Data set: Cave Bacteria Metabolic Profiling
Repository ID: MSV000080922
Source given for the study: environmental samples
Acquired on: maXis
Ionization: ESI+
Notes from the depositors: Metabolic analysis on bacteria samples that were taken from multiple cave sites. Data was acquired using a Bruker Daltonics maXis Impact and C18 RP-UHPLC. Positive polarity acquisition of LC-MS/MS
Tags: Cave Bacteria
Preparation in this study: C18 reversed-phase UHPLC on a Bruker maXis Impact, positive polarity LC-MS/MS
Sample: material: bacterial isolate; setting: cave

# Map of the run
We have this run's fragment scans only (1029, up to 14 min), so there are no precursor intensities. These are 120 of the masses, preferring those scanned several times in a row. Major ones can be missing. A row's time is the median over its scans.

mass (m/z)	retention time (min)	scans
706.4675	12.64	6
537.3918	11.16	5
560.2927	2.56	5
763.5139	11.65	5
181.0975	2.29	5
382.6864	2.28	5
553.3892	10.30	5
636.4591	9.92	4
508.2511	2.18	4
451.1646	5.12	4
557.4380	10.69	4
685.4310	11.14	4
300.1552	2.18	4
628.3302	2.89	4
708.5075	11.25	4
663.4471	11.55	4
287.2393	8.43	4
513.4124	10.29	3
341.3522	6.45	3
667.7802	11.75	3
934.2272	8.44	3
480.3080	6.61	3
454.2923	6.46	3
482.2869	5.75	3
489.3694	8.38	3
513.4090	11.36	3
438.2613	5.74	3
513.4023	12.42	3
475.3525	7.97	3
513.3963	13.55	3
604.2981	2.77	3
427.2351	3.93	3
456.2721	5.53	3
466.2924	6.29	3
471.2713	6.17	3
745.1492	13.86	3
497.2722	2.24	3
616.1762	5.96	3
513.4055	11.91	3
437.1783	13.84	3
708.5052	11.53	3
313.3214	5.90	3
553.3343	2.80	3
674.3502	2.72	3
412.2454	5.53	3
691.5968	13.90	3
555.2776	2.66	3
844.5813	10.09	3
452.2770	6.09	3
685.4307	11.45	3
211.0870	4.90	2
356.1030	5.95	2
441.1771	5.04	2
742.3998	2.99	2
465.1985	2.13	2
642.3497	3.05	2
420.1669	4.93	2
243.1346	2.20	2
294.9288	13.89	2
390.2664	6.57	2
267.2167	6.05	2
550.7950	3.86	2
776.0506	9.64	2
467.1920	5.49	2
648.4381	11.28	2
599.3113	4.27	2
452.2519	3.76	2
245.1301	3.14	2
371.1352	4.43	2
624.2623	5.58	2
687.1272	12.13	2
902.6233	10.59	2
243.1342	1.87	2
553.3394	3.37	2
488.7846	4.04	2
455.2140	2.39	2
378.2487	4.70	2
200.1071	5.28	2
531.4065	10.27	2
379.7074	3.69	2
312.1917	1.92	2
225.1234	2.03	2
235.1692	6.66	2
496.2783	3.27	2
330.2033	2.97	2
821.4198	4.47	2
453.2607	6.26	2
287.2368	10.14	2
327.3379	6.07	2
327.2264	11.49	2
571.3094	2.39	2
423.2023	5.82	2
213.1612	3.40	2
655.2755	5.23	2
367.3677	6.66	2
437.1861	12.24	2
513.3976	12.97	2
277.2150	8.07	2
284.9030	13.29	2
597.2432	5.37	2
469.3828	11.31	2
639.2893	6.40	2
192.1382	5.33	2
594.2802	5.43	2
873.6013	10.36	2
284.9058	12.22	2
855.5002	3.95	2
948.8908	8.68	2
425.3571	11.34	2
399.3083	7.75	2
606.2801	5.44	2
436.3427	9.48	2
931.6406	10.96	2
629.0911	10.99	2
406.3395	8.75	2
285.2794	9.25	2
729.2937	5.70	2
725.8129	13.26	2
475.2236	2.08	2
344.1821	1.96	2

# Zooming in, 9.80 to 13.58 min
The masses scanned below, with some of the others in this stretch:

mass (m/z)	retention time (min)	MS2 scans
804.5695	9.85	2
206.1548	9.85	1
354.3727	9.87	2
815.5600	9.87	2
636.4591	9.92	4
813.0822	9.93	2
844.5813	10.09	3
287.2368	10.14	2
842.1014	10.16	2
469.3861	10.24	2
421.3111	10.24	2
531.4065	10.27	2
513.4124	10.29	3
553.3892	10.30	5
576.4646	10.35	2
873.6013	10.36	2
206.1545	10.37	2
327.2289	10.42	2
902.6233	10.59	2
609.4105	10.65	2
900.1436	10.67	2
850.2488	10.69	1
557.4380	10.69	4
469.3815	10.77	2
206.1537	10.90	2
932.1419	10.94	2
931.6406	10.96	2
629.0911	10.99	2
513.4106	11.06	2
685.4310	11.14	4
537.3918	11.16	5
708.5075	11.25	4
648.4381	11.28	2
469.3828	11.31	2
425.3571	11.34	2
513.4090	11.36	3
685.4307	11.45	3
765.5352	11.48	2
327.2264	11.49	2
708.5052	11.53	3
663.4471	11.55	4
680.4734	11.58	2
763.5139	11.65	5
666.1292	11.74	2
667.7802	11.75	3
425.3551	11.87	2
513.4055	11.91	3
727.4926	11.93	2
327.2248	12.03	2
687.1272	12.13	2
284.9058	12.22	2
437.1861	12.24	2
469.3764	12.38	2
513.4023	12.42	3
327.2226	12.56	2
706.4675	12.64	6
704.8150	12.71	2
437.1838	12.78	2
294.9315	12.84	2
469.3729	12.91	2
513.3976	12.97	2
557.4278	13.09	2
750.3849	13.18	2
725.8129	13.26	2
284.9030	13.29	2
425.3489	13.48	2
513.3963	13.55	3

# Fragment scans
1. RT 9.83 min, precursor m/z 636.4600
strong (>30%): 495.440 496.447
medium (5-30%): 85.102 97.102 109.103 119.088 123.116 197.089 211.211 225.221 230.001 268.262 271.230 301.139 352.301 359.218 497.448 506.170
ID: Lipid: PE 28:0 (C33H66NO8P, [M+H]+). Sum composition; the individual chains are not resolved.
Peak formulas, by exact mass:
  m/z 495.440 C31H59O4+ (loss of C2H8NO4P)
  m/z 359.218 C15H36O7P+
  m/z 352.301 C18H43NO3P+
  m/z 268.262 C17H34NO+
  m/z 225.221 C15H29O+
  m/z 123.116 C9H15+
  m/z 109.103 C8H13+
  m/z 97.102 C7H13+
  m/z 85.102 C6H13+

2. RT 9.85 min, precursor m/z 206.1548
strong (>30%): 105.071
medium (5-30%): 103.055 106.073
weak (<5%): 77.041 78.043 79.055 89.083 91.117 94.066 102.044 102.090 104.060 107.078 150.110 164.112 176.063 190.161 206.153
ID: The ion is C13H20NO+. Confidence 1.00.
Peak formulas, by exact mass:
  m/z 206.153 precursor
  m/z 105.071 C8H9+ (loss of C5H11NO)
  m/z 103.055 C8H7+ (loss of C5H13NO)
  m/z 79.055 C6H7+ (loss of C7H13NO)

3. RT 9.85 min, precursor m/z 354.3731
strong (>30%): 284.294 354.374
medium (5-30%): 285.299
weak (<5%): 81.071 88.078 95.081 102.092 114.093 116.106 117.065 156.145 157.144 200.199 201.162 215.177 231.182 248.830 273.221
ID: Likely amylamine-C18:0, CCCCCCCCCCCCCCCCCC(=O)NCCCCC or a close isomer (C23H47NO, [M+H]+). Confidence 0.75.
Peak formulas, by exact mass:
  m/z 354.374 precursor
  m/z 284.294 C18H38NO+ (loss of C5H10)
  m/z 88.078 C4H10NO+
Ranked candidates for C23H47NO [M+H]+:
  amylamine-C18:0, CCCCCCCCCCCCCCCCCC(=O)NCCCCC 0.14
  N-(3-methylbutyl)octadecanamide, CCCCCCCCCCCCCCCCCC(=O)NCCC(C)C 0.12
  N-undecyldodecanamide, CCCCCCCCCCCNC(=O)CCCCCCCCCCC 0.04
  not listed 0.70

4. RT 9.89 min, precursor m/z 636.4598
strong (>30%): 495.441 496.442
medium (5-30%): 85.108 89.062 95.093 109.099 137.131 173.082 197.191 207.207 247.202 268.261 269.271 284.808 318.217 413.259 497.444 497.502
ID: [M+H]+ of PE 28:0, C33H66NO8P (rule-based lipid annotation). Only the total of carbons and double bonds is known.
Peak formulas, by exact mass:
  m/z 495.441 C31H59O4+ (loss of C2H8NO4P)
  m/z 318.217 C16H33NO3P+
  m/z 268.261 C17H34NO+
  m/z 197.191 C13H25O+
  m/z 173.082 C8H13O4+
  m/z 137.131 C10H17+

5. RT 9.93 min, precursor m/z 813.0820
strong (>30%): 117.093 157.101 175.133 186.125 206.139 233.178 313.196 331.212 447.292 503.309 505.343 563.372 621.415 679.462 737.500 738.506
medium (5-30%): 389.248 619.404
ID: Fragments with one fitting formula: 117.093 C6H13O2+.

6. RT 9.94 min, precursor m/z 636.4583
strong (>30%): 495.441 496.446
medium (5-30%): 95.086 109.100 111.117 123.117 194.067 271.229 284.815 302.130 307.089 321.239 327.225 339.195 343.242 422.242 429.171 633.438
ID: [M+H]+ of PE 28:0, C33H66NO8P (rule-based lipid annotation). Sum composition; the individual chains are not resolved.
Peak formulas, by exact mass:
  m/z 495.441 C31H59O4+ (loss of C2H8NO4P)
  m/z 321.239 C20H33O3+
  m/z 271.229 C16H31O3+
  m/z 123.117 C9H15+
  m/z 111.117 C8H15+
  m/z 109.100 C8H13+
  m/z 95.086 C7H11+

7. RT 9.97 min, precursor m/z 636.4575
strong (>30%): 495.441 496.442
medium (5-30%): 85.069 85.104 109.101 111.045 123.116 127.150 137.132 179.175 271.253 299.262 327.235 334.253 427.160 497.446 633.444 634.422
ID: [M+H]+ of PE 28:0, C33H66NO8P (rule-based lipid annotation).
Peak formulas, by exact mass:
  m/z 495.441 C31H59O4+ (loss of C2H8NO4P)
  m/z 327.235 C22H31O2+
  m/z 137.132 C10H17+
  m/z 127.150 C9H19+
  m/z 123.116 C9H15+
  m/z 111.045 C6H7O2+
  m/z 109.101 C8H13+

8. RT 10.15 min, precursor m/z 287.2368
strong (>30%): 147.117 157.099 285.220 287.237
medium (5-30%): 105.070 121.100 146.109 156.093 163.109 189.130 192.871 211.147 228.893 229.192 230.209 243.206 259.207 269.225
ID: The ion is C20H31O+.

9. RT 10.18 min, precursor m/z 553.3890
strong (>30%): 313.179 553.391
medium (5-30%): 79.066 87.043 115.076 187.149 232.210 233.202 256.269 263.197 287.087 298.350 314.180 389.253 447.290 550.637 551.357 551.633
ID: Tentatively vitamin e succinate, Cc1c(C)c2c(c(C)c1OC(=O)CCC(=O)O)CCC(C)(CCCC(C)CCCC(C)CCCC(C)C)O2 or a related isomer (C33H54O5, [M+Na]+). This scan alone may not settle the call. Confidence 0.55.
Peak formulas, by exact mass:
  m/z 553.391 precursor
  m/z 263.197 C15H28NaO2+
  m/z 187.149 C14H19+
  m/z 115.076 C6H11O2+
  m/z 87.043 C4H7O2+

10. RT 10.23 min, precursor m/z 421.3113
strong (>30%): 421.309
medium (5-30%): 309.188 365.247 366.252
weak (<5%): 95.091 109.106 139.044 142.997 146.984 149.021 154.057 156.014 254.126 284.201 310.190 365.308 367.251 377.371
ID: Neutral losses: C4H8 to 365.247. Fragments with one fitting formula: 142.997 C5H3O5+.

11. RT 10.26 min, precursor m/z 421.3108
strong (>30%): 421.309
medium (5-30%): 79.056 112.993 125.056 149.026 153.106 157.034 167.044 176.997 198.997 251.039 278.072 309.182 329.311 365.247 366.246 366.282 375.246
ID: Neutral losses: C4H8 to 365.247. Fragments with one fitting formula: 79.056 C6H7+.

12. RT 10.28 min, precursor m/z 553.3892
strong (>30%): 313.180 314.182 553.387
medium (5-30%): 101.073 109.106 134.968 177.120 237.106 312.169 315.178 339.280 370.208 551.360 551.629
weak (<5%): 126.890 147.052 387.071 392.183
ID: Tentatively CCCCCCCCCCCCOC(=O)CCSCCC(=O)OCCCCCCC(O)CCCCC or a related isomer (C30H58O5S, [M+Na]+). This ion alone may not settle the call. Confidence 0.53.

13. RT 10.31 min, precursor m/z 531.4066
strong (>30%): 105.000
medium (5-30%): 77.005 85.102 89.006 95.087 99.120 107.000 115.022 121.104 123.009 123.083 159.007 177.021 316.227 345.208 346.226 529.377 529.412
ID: Elutes with scan 9, and the two masses fit one molecule, C33H54O5, as [M+Na]+ there and [M+H]+ here. Going by this scan only: Likely formula C30H58O5S ([M+H]+, ion C30H59O5S+). Confidence 0.80.
Peak formulas, by exact mass:
  m/z 345.208 C18H33O4S+ (loss of C12H26O)
  m/z 177.021 C6H9O4S+
  m/z 115.022 C5H7OS+
  m/z 105.000 C3H5O2S+
  m/z 95.087 C7H11+
  m/z 89.006 C3H5OS+
  m/z 85.102 C6H13+
  m/z 77.005 C2H5OS+

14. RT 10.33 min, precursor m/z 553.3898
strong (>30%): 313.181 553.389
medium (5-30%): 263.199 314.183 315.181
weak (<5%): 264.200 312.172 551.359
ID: Likely formula C30H58O5S ([M+Na]+, ion C30H58NaO5S+). Confidence 0.71.
Ranked candidates for C30H58O5S [M+Na]+:
  Didodecyl 3,3'-sulphinylbispropionate, CCCCCCCCCCCCOC(=O)CC[S+]([O-])CCC(=O)OCCCCCCCCCCCC 0.37
  not listed 0.63

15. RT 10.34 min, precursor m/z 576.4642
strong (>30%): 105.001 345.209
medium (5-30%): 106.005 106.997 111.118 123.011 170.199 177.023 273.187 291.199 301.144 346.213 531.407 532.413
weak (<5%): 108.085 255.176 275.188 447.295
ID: Likely formula C32H62O5S ([M+NH4]+, ion C32H66NO5S+). Confidence 0.95. Likely class: Carboxylic acids and derivatives.
Peak formulas, by exact mass:
  m/z 531.407 C30H59O5S+ (loss of C2H7N)
  m/z 177.023 C6H9O4S+
  m/z 123.011 C3H7O3S+
  m/z 111.118 C8H15+
  m/z 105.001 C3H5O2S+

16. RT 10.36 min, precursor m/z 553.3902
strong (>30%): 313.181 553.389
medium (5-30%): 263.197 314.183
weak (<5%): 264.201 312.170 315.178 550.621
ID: Likely formula C30H58O5S ([M+Na]+, ion C30H58NaO5S+). Confidence 0.71.
Peak formulas, by exact mass:
  m/z 553.389 precursor
  m/z 263.197 C15H28NaO2+
Ranked candidates for C30H58O5S [M+Na]+:
  Didodecyl 3,3'-sulphinylbispropionate, CCCCCCCCCCCCOC(=O)CC[S+]([O-])CCC(=O)OCCCCCCCCCCCC 0.37
  not listed 0.63

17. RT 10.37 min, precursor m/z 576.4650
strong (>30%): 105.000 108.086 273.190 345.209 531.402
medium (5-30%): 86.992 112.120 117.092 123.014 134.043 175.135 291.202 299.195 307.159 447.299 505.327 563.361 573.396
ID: The ion is C32H66NO5S+. This scan alone may not settle the call. Confidence 0.96.
Peak formulas, by exact mass:
  m/z 531.402 C30H59O5S+ (loss of C2H7N)
  m/z 307.159 C14H27O5S+
  m/z 273.190 C15H29O2S+
  m/z 117.092 C6H13O2+
  m/z 105.000 C3H5O2S+

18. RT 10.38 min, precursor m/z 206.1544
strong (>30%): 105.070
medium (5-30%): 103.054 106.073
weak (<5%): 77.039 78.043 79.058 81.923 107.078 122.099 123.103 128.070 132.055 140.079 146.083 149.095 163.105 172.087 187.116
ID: The ion is C13H20NO+. Confidence 1.00.
Peak formulas, by exact mass:
  m/z 105.070 C8H9+ (loss of C5H11NO)
  m/z 103.054 C8H7+ (loss of C5H13NO)

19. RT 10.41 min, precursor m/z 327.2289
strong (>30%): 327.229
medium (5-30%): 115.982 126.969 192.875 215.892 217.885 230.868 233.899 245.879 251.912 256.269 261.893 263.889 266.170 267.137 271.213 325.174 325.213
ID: Tentative composition C20H32NaO2+. This ion alone may not settle the call.

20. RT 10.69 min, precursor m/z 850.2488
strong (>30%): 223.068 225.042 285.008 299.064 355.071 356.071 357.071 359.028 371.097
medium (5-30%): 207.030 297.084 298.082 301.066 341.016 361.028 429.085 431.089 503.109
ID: Likely siloxane background ion. Confidence 0.95.

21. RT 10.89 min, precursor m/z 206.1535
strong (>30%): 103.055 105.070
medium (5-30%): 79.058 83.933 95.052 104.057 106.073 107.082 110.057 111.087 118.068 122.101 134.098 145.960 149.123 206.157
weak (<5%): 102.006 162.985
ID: Tentative composition C13H20NO+. This scan alone may not settle the call. Confidence 0.85.
Peak formulas, by exact mass:
  m/z 134.098 C9H12N+ (loss of C4H8O)
  m/z 105.070 C8H9+ (loss of C5H11NO)
  m/z 103.055 C8H7+ (loss of C5H13NO)

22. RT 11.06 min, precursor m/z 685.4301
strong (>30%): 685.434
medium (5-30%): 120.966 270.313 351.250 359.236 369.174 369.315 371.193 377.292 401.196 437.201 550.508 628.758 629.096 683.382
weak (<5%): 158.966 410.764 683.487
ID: Tentative composition C42H63NaO4P+. This ion alone may not settle the call.

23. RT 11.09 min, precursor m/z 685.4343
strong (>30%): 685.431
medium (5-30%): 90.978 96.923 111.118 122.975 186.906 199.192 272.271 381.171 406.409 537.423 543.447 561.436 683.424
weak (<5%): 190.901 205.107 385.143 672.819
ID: Tentative composition C42H63NaO4P+. This ion alone may not settle the call.

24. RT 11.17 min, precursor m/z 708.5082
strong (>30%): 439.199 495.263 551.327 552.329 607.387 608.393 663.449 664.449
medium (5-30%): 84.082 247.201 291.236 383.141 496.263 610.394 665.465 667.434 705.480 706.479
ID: Neutral losses: C2H7N to 663.449. Fragments with one fitting formula: 84.082 C5H10N+. Formula candidates: C40H70NO9+, score 0.20.

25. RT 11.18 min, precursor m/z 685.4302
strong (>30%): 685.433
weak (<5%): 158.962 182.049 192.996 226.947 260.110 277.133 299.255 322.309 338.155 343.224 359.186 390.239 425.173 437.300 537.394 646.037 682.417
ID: Tentative composition C42H63NaO4P+. This ion alone may not settle the call.

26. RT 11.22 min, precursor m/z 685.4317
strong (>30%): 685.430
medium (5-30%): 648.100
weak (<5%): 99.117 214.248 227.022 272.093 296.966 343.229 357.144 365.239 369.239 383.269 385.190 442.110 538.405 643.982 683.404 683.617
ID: Tentative composition C42H63NaO4P+. This ion alone may not settle the call.

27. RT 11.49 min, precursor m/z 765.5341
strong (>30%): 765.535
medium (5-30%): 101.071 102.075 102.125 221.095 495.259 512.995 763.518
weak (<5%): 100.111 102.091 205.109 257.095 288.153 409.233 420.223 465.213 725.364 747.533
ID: Fragments with one fitting formula: 101.071 C4H9N2O+, 100.111 C6H14N+.

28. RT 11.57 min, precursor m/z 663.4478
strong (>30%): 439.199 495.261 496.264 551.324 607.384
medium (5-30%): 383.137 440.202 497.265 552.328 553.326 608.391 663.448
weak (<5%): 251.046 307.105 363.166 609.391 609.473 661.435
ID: The ion is C42H64O4P+. Confidence 0.95. Likely class: Organic phosphoric acids and derivatives.
Peak formulas, by exact mass:
  m/z 663.448 precursor
  m/z 551.324 C34H48O4P+ (loss of C8H16)
  m/z 495.261 C30H40O4P+ (loss of C12H24)
  m/z 439.199 C26H32O4P+
  m/z 383.137 C22H24O4P+

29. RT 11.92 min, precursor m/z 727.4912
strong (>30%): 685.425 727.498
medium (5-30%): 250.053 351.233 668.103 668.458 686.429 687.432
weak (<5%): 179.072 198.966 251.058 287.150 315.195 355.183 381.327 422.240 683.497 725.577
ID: Tentative composition C38H73NaO9P+. This ion alone may not settle the call.

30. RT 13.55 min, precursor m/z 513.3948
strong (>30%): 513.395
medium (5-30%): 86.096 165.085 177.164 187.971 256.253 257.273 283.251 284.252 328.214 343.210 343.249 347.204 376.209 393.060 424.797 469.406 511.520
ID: Neutral losses: CO2 to 469.406. Fragments with one fitting formula: 86.096 C5H12N+. Possible markers: 86.096 (leucine or isoleucine immonium).

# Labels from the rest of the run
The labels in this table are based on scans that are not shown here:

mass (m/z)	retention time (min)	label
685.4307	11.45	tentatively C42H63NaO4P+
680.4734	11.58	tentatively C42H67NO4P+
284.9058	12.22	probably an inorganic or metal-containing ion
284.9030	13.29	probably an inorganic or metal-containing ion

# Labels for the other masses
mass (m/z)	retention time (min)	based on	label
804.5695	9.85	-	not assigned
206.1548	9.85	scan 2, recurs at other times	C13H20NO+ (perhaps background, or a peak's tail)
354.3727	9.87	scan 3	likely amylamine-C18:0 or an isomer, C23H47NO [M+H]+
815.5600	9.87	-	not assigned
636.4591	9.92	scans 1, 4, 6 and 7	PE 28:0, C33H66NO8P [M+H]+
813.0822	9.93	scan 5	not assigned
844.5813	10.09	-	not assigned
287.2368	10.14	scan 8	probably C20H31O+
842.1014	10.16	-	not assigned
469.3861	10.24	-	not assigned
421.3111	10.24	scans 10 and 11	not assigned
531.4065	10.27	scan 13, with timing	probably C30H58O5S [M+H]+, though it may just be [M+H]+ of the molecule that gives 553.3892 (tentatively vitamin e succinate or an isomer)
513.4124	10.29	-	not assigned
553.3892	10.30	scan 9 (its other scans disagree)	tentatively vitamin e succinate or an isomer, C33H54O5 [M+Na]+
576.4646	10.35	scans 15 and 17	probably C32H62O5S [M+NH4]+
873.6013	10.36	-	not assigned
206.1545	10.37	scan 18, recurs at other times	C13H20NO+ (perhaps background, or a peak's tail)
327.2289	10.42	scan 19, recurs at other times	tentatively C20H32NaO2+ (perhaps background, or a peak's tail)
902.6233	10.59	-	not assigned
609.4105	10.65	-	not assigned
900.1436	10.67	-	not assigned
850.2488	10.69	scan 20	probably a siloxane background ion
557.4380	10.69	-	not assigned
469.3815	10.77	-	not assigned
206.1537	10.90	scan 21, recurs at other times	tentatively C13H20NO+ (perhaps background, or a peak's tail)
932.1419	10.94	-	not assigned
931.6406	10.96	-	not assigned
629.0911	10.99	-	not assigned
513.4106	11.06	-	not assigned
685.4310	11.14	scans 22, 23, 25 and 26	tentatively C42H63NaO4P+
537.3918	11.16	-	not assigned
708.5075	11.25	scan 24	not assigned
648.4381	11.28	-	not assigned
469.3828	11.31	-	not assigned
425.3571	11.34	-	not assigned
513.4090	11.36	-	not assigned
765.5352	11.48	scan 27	not assigned
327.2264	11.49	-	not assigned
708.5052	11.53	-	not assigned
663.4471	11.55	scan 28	C42H64O4P+
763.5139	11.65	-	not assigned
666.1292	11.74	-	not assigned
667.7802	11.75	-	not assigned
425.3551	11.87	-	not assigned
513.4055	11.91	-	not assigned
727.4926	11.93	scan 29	tentatively C38H73NaO9P+
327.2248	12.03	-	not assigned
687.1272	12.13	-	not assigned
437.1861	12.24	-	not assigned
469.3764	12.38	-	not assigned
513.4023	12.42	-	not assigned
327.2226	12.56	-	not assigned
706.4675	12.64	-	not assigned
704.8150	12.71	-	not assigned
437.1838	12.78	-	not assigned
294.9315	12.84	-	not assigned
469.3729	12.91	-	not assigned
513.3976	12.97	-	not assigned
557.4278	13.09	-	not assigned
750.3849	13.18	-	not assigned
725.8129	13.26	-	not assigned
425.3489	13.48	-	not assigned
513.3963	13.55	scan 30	not assigned